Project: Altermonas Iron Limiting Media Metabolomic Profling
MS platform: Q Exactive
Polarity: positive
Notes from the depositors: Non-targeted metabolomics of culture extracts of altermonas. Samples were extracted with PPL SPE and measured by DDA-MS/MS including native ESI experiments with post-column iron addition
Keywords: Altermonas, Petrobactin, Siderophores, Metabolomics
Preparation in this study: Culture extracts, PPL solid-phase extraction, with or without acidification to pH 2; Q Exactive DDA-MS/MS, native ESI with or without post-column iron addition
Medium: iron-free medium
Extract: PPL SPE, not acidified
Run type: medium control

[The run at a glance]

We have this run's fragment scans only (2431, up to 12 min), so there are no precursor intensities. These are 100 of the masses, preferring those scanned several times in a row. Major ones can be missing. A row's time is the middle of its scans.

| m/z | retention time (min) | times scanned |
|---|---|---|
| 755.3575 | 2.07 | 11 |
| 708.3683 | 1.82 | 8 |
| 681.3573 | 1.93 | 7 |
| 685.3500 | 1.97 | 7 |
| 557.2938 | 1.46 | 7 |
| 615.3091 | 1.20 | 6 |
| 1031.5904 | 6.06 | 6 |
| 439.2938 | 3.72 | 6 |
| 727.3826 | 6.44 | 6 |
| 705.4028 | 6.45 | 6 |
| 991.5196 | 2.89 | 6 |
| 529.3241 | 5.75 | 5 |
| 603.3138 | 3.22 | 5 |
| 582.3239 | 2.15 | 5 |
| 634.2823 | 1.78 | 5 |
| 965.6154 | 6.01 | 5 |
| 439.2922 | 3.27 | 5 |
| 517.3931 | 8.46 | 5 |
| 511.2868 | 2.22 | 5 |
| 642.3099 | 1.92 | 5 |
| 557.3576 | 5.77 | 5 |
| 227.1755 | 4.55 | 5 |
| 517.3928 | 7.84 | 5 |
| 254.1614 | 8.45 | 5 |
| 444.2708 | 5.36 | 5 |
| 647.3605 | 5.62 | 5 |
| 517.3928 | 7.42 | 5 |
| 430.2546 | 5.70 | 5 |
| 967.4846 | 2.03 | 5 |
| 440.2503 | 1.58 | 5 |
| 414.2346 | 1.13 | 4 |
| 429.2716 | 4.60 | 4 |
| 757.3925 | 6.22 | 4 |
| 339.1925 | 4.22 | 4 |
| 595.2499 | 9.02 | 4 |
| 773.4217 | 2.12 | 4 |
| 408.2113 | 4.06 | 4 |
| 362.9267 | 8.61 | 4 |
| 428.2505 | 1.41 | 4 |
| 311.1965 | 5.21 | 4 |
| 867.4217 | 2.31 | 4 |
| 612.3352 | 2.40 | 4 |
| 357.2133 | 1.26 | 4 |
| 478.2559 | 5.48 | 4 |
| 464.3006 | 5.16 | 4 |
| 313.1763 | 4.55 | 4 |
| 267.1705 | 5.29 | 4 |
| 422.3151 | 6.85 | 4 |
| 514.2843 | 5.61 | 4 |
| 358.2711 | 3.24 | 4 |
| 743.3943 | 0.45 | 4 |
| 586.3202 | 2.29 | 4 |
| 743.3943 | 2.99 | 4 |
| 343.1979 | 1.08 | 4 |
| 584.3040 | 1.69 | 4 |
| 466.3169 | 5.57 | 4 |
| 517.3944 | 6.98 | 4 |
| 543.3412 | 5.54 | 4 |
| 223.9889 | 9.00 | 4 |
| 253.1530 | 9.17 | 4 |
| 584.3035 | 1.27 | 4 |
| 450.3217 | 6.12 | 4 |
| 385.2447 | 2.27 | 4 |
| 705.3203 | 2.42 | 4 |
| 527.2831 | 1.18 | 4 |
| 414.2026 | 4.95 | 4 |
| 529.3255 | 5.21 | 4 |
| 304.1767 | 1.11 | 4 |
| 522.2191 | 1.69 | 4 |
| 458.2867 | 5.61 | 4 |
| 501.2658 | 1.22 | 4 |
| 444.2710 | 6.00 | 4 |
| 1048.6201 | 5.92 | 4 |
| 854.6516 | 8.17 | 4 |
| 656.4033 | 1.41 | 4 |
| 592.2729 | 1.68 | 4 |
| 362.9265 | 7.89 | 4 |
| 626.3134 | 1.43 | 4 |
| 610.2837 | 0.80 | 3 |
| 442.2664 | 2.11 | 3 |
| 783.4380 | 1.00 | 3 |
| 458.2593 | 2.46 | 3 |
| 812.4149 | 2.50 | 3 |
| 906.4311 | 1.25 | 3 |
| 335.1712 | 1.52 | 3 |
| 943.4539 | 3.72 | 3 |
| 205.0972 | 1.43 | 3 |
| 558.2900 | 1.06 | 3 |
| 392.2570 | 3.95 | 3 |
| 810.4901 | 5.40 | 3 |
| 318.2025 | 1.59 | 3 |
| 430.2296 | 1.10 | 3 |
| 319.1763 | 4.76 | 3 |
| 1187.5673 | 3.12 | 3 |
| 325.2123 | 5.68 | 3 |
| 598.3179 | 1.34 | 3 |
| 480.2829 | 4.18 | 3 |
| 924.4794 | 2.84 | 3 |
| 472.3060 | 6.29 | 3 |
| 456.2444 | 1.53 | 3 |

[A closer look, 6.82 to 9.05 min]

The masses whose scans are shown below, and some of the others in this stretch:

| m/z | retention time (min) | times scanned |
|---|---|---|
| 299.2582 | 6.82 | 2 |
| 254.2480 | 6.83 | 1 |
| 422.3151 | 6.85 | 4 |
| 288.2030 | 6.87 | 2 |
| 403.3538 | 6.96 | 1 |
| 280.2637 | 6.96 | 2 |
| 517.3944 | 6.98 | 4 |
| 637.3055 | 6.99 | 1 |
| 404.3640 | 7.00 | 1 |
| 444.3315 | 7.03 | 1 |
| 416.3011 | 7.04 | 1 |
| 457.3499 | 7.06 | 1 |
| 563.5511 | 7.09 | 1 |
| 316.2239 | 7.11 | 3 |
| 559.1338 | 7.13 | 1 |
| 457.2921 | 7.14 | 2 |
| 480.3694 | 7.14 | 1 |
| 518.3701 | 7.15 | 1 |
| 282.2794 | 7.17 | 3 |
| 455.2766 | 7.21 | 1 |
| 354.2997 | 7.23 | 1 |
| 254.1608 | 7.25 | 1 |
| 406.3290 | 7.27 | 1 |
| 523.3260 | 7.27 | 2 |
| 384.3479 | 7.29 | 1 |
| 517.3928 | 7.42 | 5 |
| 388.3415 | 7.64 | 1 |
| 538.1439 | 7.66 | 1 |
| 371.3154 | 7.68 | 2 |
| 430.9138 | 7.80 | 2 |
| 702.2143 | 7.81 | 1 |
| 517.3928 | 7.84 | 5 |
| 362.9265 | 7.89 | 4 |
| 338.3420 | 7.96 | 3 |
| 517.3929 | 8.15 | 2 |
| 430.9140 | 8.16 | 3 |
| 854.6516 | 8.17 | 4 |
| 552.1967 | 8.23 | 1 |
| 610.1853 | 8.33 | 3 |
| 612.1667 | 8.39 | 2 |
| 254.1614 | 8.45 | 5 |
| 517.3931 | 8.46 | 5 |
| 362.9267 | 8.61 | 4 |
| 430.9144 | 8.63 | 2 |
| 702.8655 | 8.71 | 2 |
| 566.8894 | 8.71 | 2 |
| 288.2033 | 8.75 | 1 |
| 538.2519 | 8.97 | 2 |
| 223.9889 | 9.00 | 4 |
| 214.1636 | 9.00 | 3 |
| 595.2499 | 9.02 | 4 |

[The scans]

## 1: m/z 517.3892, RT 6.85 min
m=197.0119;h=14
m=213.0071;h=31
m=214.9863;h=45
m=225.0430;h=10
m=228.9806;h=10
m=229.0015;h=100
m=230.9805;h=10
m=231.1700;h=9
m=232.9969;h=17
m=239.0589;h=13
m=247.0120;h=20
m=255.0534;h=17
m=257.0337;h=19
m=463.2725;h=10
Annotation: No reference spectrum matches. No confident formula.

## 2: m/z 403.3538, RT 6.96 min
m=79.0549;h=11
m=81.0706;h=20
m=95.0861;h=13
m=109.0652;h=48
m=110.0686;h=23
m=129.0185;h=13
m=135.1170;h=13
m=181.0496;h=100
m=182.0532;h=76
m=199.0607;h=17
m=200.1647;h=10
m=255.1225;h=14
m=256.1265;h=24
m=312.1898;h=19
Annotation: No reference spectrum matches. No confident formula. Small ions: 135.1170 C10H15+, 129.0185 C5H5O4+, 109.0652 C7H9O+, 95.0861 C7H11+, 81.0706 C6H9+, 79.0549 C6H7+.

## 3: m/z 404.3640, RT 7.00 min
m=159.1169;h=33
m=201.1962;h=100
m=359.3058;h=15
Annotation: The ion is C25H46N3O+. (p = 0.93).
Candidates for C25H45N3O [M+H]+, with the chance of each: Cc1ccc(C(CCN(C(C)C)C(C)C)(CCN(C(C)C)C(C)C)C(N)=O)cc1, p=0.12 | Cc1ccccc1C(CCN(C(C)C)C(C)C)(CCN(C(C)C)C(C)C)C(N)=O, p=0.03 | other, p=0.85
Annotated peaks: m/z 159.1169 C12H15+ | m/z 201.1962 C11H25N2O+ | m/z 359.3058 C23H39N2O+ (loss of C2H7N)

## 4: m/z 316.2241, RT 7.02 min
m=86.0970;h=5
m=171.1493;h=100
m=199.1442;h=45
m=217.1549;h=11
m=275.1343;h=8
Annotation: Tentatively CC(C)C(N)C(=O)NC(C(=O)NC(C(=O)O)C(C)C)C(C)C or a related isomer (C15H29N3O4, [M+H]+). (p = 0.51).
Candidates for C15H29N3O4 [M+H]+, with the chance of each: CC(C)C(N)C(=O)NC(C(=O)NC(C(=O)O)C(C)C)C(C)C, p=0.42 | other, p=0.58
Annotated peaks: m/z 86.0970 C5H12N+ | m/z 171.1493 C9H19N2O+ | m/z 199.1442 C10H19N2O2+ | m/z 217.1549 C10H21N2O3+ (loss of C5H9NO)

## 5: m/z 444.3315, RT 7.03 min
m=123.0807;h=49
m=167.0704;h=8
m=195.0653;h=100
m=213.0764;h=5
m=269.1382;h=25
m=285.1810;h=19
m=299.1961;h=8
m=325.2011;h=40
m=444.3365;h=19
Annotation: Likely formula C24H42O6 ([M+NH4]+, ion C24H46NO6+). (p = 0.91).
Annotated peaks: m/z 123.0807 C8H11O+ | m/z 167.0704 C9H11O3+ | m/z 195.0653 C10H11O4+ | m/z 213.0764 C10H13O5+ | m/z 444.3365 C24H46NO6+ precursor

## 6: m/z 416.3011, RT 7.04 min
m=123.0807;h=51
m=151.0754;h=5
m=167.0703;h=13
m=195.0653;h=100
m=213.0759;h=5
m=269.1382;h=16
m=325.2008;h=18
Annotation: Likely formula C22H38O6 ([M+NH4]+, ion C22H42NO6+). (p = 0.99).
Annotated peaks: m/z 123.0807 C8H11O+ | m/z 151.0754 C9H11O2+ | m/z 167.0703 C9H11O3+ | m/z 195.0653 C10H11O4+ | m/z 213.0759 C10H13O5+

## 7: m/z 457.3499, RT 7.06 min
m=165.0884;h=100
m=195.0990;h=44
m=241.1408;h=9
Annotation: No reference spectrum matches. No confident formula.

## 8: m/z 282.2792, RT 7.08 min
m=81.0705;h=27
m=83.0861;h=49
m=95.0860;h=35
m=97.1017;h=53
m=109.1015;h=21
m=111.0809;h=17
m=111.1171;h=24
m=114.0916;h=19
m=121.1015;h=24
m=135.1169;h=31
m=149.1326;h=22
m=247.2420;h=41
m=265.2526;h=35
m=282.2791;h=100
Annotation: The ion is C18H36NO+. (p = 1.00).
Annotated peaks: m/z 81.0705 C6H9+ | m/z 83.0861 C6H11+ | m/z 95.0860 C7H11+ | m/z 97.1017 C7H13+ | m/z 109.1015 C8H13+ | m/z 111.0809 C7H11O+ | m/z 111.1171 C8H15+ | m/z 114.0916 C6H12NO+ | m/z 121.1015 C9H13+ | m/z 135.1169 C10H15+ | m/z 149.1326 C11H17+ | m/z 247.2420 C18H31+ (loss of H2O + NH3) | m/z 265.2526 C18H33O+ (loss of NH3) | m/z 282.2791 C18H36NO+ precursor

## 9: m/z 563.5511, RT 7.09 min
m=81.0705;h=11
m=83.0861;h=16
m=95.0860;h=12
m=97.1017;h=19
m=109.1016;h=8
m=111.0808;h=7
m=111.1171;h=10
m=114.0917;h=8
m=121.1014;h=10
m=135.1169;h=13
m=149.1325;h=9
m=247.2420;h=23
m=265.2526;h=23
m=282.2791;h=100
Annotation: The ion is C36H71N2O2+. (p = 1.00).
Annotated peaks: m/z 81.0705 C6H9+ | m/z 83.0861 C6H11+ | m/z 95.0860 C7H11+ | m/z 97.1017 C7H13+ | m/z 109.1016 C8H13+ | m/z 111.0808 C7H11O+ | m/z 111.1171 C8H15+ | m/z 114.0917 C6H12NO+ | m/z 121.1014 C9H13+ | m/z 135.1169 C10H15+ | m/z 149.1325 C11H17+ | m/z 247.2420 C18H31+ | m/z 265.2526 C18H33O+ | m/z 282.2791 C18H36NO+

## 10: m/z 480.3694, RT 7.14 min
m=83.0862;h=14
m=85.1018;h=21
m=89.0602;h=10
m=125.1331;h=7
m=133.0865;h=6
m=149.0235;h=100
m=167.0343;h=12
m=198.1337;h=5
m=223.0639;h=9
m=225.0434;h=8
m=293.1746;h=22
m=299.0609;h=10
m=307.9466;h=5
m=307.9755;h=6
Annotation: Likely formula C28H46O5 ([M+NH4]+, ion C28H50NO5+). (p = 0.84).
Annotated peaks: m/z 83.0862 C6H11+ | m/z 85.1018 C6H13+ | m/z 125.1331 C9H17+ | m/z 149.0235 C8H5O3+ | m/z 167.0343 C8H7O4+ | m/z 293.1746 C17H25O4+

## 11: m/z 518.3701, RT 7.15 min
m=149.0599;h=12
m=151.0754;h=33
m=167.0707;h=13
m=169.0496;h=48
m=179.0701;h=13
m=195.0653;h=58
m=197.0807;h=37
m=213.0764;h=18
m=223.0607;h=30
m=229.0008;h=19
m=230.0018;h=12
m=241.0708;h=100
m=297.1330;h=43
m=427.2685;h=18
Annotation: Likely formula C27H48O8 ([M+NH4]+, ion C27H52NO8+). (p = 0.93).
Annotated peaks: m/z 149.0599 C9H9O2+ | m/z 151.0754 C9H11O2+ | m/z 167.0707 C9H11O3+ | m/z 169.0496 C8H9O4+ | m/z 179.0701 C10H11O3+ | m/z 195.0653 C10H11O4+ | m/z 197.0807 C10H13O4+ | m/z 213.0764 C10H13O5+ | m/z 223.0607 C11H11O5+ | m/z 241.0708 C11H13O6+

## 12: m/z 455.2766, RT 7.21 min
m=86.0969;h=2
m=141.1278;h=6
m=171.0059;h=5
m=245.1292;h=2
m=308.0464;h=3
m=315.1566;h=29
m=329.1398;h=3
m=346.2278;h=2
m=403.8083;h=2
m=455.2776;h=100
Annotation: Likely formula C26H40O5 ([M+Na]+, ion C26H40NaO5+). (p = 0.81).
Annotated peaks: m/z 141.1278 C9H17O+ | m/z 315.1566 C17H24NaO4+ | m/z 455.2776 C26H40NaO5+ precursor

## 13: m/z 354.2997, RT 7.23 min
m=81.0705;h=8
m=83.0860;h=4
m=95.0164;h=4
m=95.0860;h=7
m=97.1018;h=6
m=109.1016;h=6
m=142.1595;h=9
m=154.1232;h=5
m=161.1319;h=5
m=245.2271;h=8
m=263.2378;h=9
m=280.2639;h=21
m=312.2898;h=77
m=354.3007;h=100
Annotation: The ion is C21H40NO3+. (p = 0.98).
Annotated peaks: m/z 81.0705 C6H9+ | m/z 83.0860 C6H11+ | m/z 95.0860 C7H11+ | m/z 97.1018 C7H13+ | m/z 109.1016 C8H13+ | m/z 142.1595 C9H20N+ | m/z 154.1232 C9H16NO+ | m/z 161.1319 C12H17+ | m/z 245.2271 C18H29+ | m/z 263.2378 C18H31O+ (loss of C3H9NO2) | m/z 280.2639 C18H34NO+ (loss of C3H6O2) | m/z 312.2898 C19H38NO2+ (loss of C2H2O) | m/z 354.3007 C21H40NO3+ precursor

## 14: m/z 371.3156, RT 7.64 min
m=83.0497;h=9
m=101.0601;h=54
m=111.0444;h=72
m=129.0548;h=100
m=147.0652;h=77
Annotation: Putatively Di(2-ethylhexyl) adipate (C22H42O4, [M+H]+): CCCCC(CC)COC(=O)CCCCC(=O)OCC(CC)CCCC.
Annotated peaks: m/z 83.0497 C5H7O+ | m/z 101.0601 C5H9O2+ | m/z 111.0444 C6H7O2+ | m/z 129.0548 C6H9O3+ | m/z 147.0652 C6H11O4+

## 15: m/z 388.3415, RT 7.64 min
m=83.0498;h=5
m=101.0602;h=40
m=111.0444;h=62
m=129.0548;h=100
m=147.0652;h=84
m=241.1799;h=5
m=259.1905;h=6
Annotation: Appears at about the same time as scan 14, and together they fit one molecule, C22H42O4, as [M+H]+ there and [M+NH4]+ here. That would make the ion C22H46NO4+.
Annotated peaks: m/z 83.0498 C5H7O+ | m/z 101.0602 C5H9O2+ | m/z 111.0444 C6H7O2+ | m/z 129.0548 C6H9O3+ | m/z 147.0652 C6H11O4+ | m/z 259.1905 C14H27O4+

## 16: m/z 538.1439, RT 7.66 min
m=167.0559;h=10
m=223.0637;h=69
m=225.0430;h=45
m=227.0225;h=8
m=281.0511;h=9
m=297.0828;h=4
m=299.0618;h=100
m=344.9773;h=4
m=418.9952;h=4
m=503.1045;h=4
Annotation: Likely siloxane background ion. (p = 0.95)

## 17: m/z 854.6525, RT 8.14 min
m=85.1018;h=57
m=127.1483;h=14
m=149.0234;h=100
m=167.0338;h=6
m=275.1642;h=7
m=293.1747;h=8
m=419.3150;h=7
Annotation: Best ion formula, uncertain: C52H88NO8+. This ion alone may not settle the call. (p = 0.72).
Annotated peaks: m/z 85.1018 C6H13+ | m/z 127.1483 C9H19+ | m/z 149.0234 C8H5O3+ | m/z 167.0338 C8H7O4+ | m/z 275.1642 C17H23O3+ | m/z 293.1747 C17H25O4+ | m/z 419.3150 C26H43O4+

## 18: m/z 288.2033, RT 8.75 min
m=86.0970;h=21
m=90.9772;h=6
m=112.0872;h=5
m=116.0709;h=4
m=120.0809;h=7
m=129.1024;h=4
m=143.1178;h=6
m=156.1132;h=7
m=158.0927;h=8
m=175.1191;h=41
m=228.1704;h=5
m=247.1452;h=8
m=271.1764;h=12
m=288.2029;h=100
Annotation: Likely formula C12H25N5O3 ([M+H]+, ion C12H26N5O3+). (p = 0.98).
Annotated peaks: m/z 86.0970 C5H12N+ | m/z 112.0872 C5H10N3+ | m/z 116.0709 C5H10NO2+ | m/z 120.0809 C8H10N+ | m/z 129.1024 C6H13N2O+ | m/z 143.1178 C7H15N2O+ | m/z 156.1132 C7H14N3O+ | m/z 158.0927 C6H12N3O2+ | m/z 175.1191 C6H15N4O2+ | m/z 228.1704 C11H22N3O2+ (loss of CH4N2O) | m/z 271.1764 C12H23N4O3+ (loss of NH3) | m/z 288.2029 C12H26N5O3+ precursor

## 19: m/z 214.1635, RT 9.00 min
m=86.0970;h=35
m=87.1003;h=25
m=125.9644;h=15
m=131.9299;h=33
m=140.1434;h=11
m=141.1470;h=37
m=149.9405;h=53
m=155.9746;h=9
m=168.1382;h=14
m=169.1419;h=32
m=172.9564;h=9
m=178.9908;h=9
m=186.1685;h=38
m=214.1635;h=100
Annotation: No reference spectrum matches. No confident formula. Precursor loses CO to 186.1685, CH3NO to 169.1419. Small ions: 140.1434 C9H18N+, 86.0970 C5H12N+. Often a marker: 86.0970 (leucine or isoleucine immonium); isomers are possible.

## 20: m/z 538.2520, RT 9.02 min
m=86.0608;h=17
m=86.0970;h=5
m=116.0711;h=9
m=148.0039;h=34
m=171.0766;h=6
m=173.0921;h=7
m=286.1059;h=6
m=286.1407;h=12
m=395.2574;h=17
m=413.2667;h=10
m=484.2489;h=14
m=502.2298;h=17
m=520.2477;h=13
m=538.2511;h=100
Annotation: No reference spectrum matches. No confident formula. Precursor loses 2 H2O to 502.2298. Small ions: 173.0921 C7H13N2O3+, 171.0766 C7H11N2O3+, 116.0711 C5H10NO2+, 86.0970 C5H12N+, 86.0608 C4H8NO+.

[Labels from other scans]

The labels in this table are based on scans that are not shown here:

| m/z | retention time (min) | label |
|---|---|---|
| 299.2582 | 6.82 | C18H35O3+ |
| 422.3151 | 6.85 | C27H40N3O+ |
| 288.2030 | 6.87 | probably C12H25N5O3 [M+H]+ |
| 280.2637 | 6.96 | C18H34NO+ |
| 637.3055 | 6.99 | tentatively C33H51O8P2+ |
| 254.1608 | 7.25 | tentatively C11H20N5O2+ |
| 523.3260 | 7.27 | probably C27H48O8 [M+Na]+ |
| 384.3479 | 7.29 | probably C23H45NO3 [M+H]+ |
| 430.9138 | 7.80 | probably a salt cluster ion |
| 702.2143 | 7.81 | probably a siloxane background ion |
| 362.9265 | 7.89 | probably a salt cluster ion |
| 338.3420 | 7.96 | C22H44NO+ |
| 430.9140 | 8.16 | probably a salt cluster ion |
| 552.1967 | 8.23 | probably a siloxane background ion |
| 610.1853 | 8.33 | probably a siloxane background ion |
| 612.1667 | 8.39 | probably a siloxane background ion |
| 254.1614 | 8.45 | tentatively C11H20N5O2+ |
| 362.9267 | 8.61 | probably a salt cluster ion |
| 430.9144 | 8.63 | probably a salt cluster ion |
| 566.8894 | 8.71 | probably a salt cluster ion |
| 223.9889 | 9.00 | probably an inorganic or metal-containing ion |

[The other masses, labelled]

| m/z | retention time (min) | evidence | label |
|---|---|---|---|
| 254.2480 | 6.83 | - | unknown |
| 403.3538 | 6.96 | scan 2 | unknown |
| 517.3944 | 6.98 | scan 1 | unknown |
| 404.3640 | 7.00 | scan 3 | C25H46N3O+ |
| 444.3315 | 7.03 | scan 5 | probably C24H42O6 [M+NH4]+ |
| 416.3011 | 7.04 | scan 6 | probably C22H38O6 [M+NH4]+ |
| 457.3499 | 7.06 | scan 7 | unknown |
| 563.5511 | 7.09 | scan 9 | C36H71N2O2+ |
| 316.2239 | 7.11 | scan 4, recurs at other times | tentatively CC(C)C(N)C(=O)NC(C(=O)NC(C(=O)O)C(C)C)C(C)C or an isomer, C15H29N3O4 [M+H]+ (perhaps background, or a peak's tail) |
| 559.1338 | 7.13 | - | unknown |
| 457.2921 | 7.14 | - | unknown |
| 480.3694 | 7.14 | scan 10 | probably C28H46O5 [M+NH4]+ |
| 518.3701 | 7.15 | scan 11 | probably C27H48O8 [M+NH4]+ |
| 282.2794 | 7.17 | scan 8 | C18H36NO+ |
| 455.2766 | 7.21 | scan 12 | probably C26H40O5 [M+Na]+ |
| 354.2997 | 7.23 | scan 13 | C21H40NO3+ |
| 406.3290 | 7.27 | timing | probably [M+Na]+ of the molecule that gives 384.3479 (C23H45NO3) |
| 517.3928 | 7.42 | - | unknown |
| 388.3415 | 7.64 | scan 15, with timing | probably [M+NH4]+ of the molecule that gives 371.3154 (putatively Di(2-ethylhexyl) adipate), usually a lab contaminant |
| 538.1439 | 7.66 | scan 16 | probably a siloxane background ion |
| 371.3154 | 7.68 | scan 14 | putatively Di(2-ethylhexyl) adipate, C22H42O4 [M+H]+, usually a lab contaminant |
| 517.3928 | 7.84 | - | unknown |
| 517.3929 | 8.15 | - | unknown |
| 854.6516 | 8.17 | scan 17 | tentatively C52H88NO8+ |
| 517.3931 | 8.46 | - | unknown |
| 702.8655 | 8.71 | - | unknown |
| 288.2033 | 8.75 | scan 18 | probably C12H25N5O3 [M+H]+ |
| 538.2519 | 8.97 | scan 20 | unknown |
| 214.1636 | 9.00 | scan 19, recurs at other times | unknown (perhaps background, or a peak's tail) |
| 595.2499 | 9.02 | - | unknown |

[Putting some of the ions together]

- At 7.29 min, 2 masses probably come from one molecule, C23H45NO3: 384.3479 [M+H]+ and 406.3290 [M+Na]+.
- At 7.68 min, 2 masses probably come from one molecule, putatively Di(2-ethylhexyl) adipate (C22H42O4), usually a lab contaminant: 371.3154 [M+H]+ and 388.3415 [M+NH4]+.